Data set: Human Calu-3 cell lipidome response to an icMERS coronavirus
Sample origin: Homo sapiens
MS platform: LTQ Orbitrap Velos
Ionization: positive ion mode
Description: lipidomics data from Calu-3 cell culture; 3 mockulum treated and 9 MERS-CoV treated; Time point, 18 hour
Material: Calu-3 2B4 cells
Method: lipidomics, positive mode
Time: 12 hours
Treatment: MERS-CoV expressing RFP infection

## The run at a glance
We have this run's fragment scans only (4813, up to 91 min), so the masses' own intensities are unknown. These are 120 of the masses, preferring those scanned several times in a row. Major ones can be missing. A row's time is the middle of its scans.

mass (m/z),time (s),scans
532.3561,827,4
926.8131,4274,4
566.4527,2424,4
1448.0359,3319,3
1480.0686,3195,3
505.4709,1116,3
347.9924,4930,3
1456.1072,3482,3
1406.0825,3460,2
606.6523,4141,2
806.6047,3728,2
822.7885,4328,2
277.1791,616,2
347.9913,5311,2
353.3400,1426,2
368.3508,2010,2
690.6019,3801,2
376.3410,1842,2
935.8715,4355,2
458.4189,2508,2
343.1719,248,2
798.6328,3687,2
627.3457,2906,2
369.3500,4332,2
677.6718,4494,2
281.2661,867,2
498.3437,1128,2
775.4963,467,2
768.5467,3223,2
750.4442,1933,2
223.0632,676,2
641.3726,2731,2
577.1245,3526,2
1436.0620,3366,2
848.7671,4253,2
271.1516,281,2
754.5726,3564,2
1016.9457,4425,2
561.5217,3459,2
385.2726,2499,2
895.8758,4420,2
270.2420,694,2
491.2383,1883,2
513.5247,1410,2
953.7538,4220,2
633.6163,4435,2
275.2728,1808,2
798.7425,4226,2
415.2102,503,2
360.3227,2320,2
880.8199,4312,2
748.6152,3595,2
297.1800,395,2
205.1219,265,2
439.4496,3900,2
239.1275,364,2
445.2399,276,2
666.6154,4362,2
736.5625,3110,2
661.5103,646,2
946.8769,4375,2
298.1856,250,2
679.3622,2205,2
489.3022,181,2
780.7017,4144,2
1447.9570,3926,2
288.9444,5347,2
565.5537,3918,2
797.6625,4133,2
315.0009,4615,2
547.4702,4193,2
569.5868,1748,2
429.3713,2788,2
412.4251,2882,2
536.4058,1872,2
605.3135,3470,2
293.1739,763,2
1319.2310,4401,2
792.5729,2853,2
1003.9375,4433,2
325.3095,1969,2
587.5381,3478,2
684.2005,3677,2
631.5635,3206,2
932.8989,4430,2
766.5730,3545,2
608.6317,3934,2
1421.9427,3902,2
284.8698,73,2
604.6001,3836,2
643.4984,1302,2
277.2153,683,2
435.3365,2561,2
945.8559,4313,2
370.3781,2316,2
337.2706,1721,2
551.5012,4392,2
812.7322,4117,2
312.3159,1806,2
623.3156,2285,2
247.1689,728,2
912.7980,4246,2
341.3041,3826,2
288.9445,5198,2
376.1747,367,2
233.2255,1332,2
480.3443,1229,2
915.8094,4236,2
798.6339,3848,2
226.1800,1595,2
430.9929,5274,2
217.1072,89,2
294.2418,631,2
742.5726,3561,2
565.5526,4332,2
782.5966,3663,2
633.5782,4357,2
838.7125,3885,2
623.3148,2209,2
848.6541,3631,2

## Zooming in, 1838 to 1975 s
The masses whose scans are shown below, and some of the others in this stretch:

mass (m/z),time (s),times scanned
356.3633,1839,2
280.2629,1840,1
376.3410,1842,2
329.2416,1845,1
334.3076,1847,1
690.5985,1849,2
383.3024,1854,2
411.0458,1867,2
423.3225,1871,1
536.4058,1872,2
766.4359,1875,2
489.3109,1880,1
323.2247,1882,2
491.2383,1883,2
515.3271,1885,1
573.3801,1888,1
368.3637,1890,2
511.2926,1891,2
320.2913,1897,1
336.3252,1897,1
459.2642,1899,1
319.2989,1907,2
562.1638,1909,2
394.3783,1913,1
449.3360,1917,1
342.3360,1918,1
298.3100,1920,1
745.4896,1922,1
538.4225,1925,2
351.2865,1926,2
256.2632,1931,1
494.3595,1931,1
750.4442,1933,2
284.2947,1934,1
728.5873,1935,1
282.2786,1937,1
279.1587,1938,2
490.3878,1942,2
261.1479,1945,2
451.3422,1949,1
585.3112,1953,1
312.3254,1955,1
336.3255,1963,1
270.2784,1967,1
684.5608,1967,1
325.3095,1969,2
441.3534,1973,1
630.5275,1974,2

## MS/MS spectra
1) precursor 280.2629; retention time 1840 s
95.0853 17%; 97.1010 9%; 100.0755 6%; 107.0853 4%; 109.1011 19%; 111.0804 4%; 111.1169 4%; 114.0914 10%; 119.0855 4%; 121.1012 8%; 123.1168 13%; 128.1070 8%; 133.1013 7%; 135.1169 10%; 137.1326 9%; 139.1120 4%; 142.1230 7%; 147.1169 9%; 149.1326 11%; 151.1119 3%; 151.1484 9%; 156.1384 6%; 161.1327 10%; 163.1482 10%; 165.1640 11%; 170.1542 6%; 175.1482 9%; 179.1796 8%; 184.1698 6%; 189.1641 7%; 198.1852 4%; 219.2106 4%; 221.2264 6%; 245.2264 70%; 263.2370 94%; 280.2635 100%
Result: Ion C18H34NO+, likely [M+H]+ of C18H33NO; structure open. Class: Fatty Acyls.
Peak assignments: 280.2635 C18H34NO+ precursor | 263.2370 C18H31O+ (loss of NH3) | 245.2264 C18H29+ (loss of H2O + NH3) | 221.2264 C16H29+ (loss of C2H5NO) | 219.2106 C16H27+ (loss of C2H7NO) | 198.1852 C12H24NO+ (loss of C6H10) | 184.1698 C11H22NO+ (loss of C7H12) | 179.1796 C13H23+ (loss of C5H11NO) | 170.1542 C10H20NO+ (loss of C8H14) | 165.1640 C12H21+ (loss of C6H13NO) | 163.1482 C12H19+ (loss of C6H15NO) | 156.1384 C9H18NO+ (loss of C9H16) | 151.1484 C11H19+ (loss of C7H15NO) | 149.1326 C11H17+ (loss of C7H17NO) | 147.1169 C11H15+ | 142.1230 C8H16NO+ (loss of C10H18) | 137.1326 C10H17+ (loss of C8H17NO) | 135.1169 C10H15+ (loss of C8H19NO) | 133.1013 C10H13+ | 128.1070 C7H14NO+ (loss of C11H20) | 123.1168 C9H15+ (loss of C9H19NO) | 121.1012 C9H13+ (loss of C9H21NO) | 119.0855 C9H11+ | 114.0914 C6H12NO+ (loss of C12H22) | 111.0804 C7H11O+ (loss of C11H23N) | 109.1011 C8H13+ (loss of C10H21NO) | 100.0755 C5H10NO+ (loss of C13H24) | 97.1010 C7H13+ (loss of C11H21NO) | 95.0853 C7H11+ (loss of C11H23NO)

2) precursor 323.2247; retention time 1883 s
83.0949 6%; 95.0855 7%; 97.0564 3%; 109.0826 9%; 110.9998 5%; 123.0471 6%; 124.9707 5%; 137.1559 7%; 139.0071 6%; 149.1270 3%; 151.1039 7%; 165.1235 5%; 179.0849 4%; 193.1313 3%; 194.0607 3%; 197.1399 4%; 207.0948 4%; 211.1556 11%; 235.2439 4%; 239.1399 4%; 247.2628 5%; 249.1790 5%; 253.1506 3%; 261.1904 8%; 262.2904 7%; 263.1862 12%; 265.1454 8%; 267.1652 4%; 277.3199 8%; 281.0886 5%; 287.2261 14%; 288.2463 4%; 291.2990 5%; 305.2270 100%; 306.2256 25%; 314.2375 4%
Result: Fragments with one fitting formula: 95.0855 C7H11+.

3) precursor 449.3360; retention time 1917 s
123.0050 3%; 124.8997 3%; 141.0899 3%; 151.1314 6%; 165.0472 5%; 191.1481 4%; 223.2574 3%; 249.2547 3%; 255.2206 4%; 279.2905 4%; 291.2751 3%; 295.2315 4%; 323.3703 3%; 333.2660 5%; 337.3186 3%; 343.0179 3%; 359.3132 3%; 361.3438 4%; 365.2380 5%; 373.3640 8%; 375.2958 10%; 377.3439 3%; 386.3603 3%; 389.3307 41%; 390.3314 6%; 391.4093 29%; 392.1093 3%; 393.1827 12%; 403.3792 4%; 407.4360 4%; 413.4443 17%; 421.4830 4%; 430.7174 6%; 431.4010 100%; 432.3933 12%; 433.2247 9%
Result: Ion formula probably C26H45N2O4+. This scan alone may not settle the call. Some main peaks are unassigned, so the spectrum may be mixed.

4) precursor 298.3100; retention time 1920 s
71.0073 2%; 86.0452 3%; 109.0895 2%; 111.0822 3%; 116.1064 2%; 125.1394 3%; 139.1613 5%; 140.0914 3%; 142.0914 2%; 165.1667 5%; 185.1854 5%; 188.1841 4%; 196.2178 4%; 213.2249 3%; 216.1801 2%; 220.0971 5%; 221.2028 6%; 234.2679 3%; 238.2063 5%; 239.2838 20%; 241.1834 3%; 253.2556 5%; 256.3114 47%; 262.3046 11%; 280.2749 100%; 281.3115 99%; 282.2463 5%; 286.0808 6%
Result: Ion formula probably C19H40NO+.

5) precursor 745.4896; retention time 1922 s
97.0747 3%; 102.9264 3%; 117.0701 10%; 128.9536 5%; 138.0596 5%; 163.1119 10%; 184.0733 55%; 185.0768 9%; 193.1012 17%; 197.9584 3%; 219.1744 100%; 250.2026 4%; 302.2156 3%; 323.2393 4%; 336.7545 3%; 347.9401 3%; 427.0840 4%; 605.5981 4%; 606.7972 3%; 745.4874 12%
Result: Fragments with one fitting formula: 163.1119 C11H15O+, 117.0701 C9H9+.

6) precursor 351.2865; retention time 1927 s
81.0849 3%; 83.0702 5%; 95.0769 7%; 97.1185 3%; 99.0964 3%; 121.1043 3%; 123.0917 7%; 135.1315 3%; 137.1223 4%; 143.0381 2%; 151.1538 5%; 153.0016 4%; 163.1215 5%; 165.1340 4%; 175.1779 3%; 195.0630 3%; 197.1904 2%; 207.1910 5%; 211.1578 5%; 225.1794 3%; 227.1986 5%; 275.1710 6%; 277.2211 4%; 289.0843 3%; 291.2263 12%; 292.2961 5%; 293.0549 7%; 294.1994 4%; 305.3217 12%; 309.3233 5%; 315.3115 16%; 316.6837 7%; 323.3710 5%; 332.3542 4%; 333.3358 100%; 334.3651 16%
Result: Ion formula probably C20H40NaO3+. This ion alone may not settle the call. Some main peaks are unassigned, so the spectrum may be mixed.

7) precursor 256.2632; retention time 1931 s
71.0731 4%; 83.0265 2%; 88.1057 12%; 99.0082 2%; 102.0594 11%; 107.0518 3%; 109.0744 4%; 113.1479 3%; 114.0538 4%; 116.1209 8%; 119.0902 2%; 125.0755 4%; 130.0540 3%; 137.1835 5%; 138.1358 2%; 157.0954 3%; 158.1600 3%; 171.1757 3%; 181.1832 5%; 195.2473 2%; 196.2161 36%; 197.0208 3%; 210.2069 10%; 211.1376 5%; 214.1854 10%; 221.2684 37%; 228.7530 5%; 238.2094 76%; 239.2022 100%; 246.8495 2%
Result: Ion formula C16H34NO+; adduct and structure open. This scan alone may not settle the call. Some main peaks are unassigned, so the spectrum may be mixed.

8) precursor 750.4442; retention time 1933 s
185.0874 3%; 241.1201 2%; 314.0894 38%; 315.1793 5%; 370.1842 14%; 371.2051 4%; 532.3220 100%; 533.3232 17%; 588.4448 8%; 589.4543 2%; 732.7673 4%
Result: Ion C44H61N3NaO6+, likely [M+Na]+ of C44H61N3O6; structure open. This scan alone may not settle the call.
Structure candidates for C44H61N3O6 [M+Na]+, most likely first: CC(C)(C)c1cc(Cn2c(=O)n(Cc3cc(C(C)(C)C)c(O)c(C(C)(C)C)c3)c(=O)n(Cc3cc(C(C)(C)C)c(O)c(C(C)(C)C)c3)c2=O)ccc1O 0.17 | other 0.83
Peak assignments: 532.3220 C37H42NO2+ | 314.0894 C17H13N3NaO2+

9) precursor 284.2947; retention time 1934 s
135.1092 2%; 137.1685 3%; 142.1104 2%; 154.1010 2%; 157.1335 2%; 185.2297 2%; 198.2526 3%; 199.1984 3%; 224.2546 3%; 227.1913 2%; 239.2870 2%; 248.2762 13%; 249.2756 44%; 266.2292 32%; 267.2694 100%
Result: Ion formula probably C18H38NO+. This scan alone may not settle the call.
Peak assignments: 267.2694 C18H35O+ (loss of NH3)

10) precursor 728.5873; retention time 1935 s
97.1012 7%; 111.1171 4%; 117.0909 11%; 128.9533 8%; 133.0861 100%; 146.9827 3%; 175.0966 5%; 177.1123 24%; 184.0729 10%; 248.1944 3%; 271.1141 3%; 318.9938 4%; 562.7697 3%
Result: Tentatively CCCCCCCCCCCCCCCCCCOCCOCCOCCOCCOCCOCCOCCOCCOCCOCCO or a related isomer (C38H78O11, [M+NH4]+).
Peak assignments: 175.0966 C8H15O4+ | 117.0909 C6H13O2+ | 111.1171 C8H15+ | 97.1012 C7H13+

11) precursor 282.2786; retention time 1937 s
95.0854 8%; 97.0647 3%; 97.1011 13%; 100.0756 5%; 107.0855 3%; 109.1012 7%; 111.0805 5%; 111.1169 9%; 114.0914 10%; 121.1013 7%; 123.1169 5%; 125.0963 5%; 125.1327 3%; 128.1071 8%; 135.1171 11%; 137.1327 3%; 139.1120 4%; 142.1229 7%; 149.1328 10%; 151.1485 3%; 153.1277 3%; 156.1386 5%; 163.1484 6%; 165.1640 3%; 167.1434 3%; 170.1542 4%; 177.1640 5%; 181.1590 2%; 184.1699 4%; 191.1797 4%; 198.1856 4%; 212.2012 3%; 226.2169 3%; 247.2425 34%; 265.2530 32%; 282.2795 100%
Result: A weak lead: FA 18:1 amide, C18H35NO, [M+H]+.
Peak assignments: 282.2795 C18H36NO+ precursor | 265.2530 C18H33O+ (loss of NH3) | 247.2425 C18H31+ (loss of H2O + NH3) | 226.2169 C14H28NO+ (loss of C4H8) | 212.2012 C13H26NO+ (loss of C5H10) | 198.1856 C12H24NO+ (loss of C6H12) | 184.1699 C11H22NO+ (loss of C7H14) | 181.1590 C12H21O+ (loss of C6H15N) | 170.1542 C10H20NO+ (loss of C8H16) | 167.1434 C11H19O+ (loss of C7H17N) | 165.1640 C12H21+ (loss of C6H15NO) | 156.1386 C9H18NO+ (loss of C9H18) | 153.1277 C10H17O+ (loss of C8H19N) | 151.1485 C11H19+ (loss of C7H17NO) | 149.1328 C11H17+ | 142.1229 C8H16NO+ (loss of C10H20) | 139.1120 C9H15O+ (loss of C9H21N) | 137.1327 C10H17+ (loss of C8H19NO) | 135.1171 C10H15+ | 128.1071 C7H14NO+ (loss of C11H22) | 125.1327 C9H17+ (loss of C9H19NO) | 125.0963 C8H13O+ (loss of C10H23N) | 123.1169 C9H15+ (loss of C9H21NO) | 121.1013 C9H13+ | 114.0914 C6H12NO+ (loss of C12H24) | 111.1169 C8H15+ (loss of C10H21NO) | 111.0805 C7H11O+ (loss of C11H25N) | 109.1012 C8H13+ (loss of C10H23NO) | 107.0855 C8H11+ | 100.0756 C5H10NO+ (loss of C13H26) | 97.1011 C7H13+ (loss of C11H23NO) | 97.0647 C6H9O+ (loss of C12H27N) | 95.0854 C7H11+ (loss of C11H25NO)

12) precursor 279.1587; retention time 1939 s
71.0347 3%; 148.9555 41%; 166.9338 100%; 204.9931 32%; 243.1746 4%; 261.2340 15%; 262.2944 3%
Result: Ion formula C16H23O4+; adduct and structure open. This scan alone may not settle the call. Some main peaks are unassigned, so the spectrum may be mixed.

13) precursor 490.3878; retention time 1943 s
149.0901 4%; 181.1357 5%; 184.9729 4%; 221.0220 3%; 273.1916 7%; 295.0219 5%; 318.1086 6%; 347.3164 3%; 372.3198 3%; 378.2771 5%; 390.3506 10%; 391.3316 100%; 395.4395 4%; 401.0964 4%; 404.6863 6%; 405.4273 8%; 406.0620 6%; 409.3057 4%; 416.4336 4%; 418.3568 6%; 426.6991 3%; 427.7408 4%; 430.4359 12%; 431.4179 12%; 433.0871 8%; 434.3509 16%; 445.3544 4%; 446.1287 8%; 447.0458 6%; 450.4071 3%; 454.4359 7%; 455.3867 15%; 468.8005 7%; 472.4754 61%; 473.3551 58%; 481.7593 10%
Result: Ion formula probably C30H52NO4+.

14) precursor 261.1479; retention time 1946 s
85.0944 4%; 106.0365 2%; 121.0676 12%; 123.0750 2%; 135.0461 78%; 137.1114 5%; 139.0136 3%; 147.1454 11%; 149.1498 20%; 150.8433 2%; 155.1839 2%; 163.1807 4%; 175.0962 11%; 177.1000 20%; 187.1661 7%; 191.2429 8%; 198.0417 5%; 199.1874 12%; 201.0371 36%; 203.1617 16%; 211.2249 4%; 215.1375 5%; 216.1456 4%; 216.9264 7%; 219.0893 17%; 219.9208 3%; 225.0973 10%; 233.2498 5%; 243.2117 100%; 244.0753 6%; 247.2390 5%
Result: Ion formula probably C16H21O3+. This scan alone may not settle the call. Some main peaks are unassigned, so the spectrum may be mixed.

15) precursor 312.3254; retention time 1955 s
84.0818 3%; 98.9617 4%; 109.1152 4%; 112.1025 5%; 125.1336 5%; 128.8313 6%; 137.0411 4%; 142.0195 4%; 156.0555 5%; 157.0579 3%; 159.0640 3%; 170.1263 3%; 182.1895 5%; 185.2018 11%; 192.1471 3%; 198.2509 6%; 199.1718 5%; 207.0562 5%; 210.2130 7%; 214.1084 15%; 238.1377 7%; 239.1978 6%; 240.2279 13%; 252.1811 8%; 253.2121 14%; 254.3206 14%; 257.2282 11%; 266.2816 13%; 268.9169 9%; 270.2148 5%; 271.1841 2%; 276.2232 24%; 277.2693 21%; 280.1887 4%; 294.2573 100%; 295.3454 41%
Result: Ion formula probably C20H42NO+. This scan alone may not settle the call. Some main peaks are unassigned, so the spectrum may be mixed.

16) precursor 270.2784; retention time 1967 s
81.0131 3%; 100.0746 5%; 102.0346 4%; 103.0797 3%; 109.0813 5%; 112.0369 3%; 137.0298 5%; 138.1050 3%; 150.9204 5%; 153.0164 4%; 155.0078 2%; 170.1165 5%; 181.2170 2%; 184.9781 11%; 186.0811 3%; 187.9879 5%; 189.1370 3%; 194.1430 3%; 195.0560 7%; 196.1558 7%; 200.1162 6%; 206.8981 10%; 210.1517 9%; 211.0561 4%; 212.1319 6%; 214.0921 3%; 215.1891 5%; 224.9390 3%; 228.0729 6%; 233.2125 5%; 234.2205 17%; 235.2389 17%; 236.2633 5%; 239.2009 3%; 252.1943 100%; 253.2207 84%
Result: Ion formula probably C17H36NO+. Some main peaks are unassigned, so the spectrum may be mixed.

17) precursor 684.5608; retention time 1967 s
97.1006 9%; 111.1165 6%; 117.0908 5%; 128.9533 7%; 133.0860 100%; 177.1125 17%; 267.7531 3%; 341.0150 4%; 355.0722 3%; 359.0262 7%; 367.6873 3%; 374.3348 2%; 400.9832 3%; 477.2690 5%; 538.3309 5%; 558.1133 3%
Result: Tentatively CCCCCCCCCCCCCCCCCCOCCOCCOCCOCCOCCOCCOCCOCCOCCO or a related isomer (C36H74O10, [M+NH4]+).
Peak assignments: 117.0908 C6H13O2+ | 111.1165 C8H15+ | 97.1006 C7H13+

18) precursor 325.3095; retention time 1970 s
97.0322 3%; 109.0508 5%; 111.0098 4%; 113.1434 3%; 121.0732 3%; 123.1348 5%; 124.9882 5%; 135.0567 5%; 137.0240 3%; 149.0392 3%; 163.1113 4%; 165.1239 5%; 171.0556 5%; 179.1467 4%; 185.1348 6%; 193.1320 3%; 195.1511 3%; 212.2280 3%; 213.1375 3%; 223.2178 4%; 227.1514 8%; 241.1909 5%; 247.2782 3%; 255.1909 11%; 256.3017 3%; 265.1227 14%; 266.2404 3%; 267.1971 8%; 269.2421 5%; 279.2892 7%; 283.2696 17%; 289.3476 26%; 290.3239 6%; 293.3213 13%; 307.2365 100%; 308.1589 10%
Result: Ion formula probably C21H41O2+. This scan alone may not settle the call. Some main peaks are unassigned, so the spectrum may be mixed.

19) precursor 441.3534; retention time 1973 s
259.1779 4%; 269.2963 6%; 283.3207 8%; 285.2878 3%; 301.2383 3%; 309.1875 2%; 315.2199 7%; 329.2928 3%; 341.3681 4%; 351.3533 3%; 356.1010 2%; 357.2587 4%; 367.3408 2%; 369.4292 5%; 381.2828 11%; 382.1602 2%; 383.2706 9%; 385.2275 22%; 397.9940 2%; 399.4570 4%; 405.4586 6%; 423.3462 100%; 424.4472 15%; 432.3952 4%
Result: Precursor loses H2O to 423.3462.

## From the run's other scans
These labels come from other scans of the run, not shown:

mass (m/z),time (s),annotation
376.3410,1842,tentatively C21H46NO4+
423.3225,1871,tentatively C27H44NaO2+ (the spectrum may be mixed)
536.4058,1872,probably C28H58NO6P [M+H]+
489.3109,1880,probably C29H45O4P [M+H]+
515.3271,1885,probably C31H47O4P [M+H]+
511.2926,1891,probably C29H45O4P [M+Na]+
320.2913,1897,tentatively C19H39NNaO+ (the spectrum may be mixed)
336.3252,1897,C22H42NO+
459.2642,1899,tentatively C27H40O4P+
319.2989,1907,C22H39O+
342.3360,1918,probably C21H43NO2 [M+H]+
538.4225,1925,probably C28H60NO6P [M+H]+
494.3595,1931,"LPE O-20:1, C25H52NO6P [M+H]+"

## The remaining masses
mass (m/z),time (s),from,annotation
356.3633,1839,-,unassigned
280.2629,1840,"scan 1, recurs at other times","probably C18H33NO [M+H]+ (perhaps background, or a peak's tail)"
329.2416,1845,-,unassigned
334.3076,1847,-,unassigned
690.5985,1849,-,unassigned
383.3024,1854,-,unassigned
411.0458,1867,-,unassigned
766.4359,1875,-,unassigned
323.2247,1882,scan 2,unassigned
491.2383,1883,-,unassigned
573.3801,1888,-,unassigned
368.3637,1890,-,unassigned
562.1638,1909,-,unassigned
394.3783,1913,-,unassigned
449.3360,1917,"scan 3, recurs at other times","tentatively C26H45N2O4+ (the spectrum may be mixed) (perhaps background, or a peak's tail)"
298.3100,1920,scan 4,tentatively C19H40NO+
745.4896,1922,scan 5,unassigned
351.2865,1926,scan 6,tentatively C20H40NaO3+ (the spectrum may be mixed)
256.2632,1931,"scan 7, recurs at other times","probably C16H34NO+ (the spectrum may be mixed) (perhaps background, or a peak's tail)"
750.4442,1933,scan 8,probably C44H61N3O6 [M+Na]+
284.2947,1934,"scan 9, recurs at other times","tentatively C18H38NO+ (perhaps background, or a peak's tail)"
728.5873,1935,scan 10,"tentatively CCCCCCCCCCCCCCCCCCOCCOCCOCCOCCOCCOCCOCCOCCOCCOCCO or an isomer, C38H78O11 [M+NH4]+, usually a lab contaminant"
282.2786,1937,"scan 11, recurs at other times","tentatively FA 18:1 amide, C18H35NO [M+H]+, usually a lab contaminant (perhaps background, or a peak's tail)"
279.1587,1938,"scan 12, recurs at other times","probably C16H23O4+ (the spectrum may be mixed) (perhaps background, or a peak's tail)"
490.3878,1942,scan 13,tentatively C30H52NO4+
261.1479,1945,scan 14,tentatively C16H21O3+ (the spectrum may be mixed)
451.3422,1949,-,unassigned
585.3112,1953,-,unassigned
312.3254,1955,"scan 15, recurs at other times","tentatively C20H42NO+ (the spectrum may be mixed) (perhaps background, or a peak's tail)"
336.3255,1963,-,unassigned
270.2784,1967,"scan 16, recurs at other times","tentatively C17H36NO+ (the spectrum may be mixed) (perhaps background, or a peak's tail)"
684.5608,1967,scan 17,"tentatively CCCCCCCCCCCCCCCCCCOCCOCCOCCOCCOCCOCCOCCOCCOCCO or an isomer, C36H74O10 [M+NH4]+, usually a lab contaminant"
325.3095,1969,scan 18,tentatively C21H41O2+ (the spectrum may be mixed)
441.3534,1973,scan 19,unassigned
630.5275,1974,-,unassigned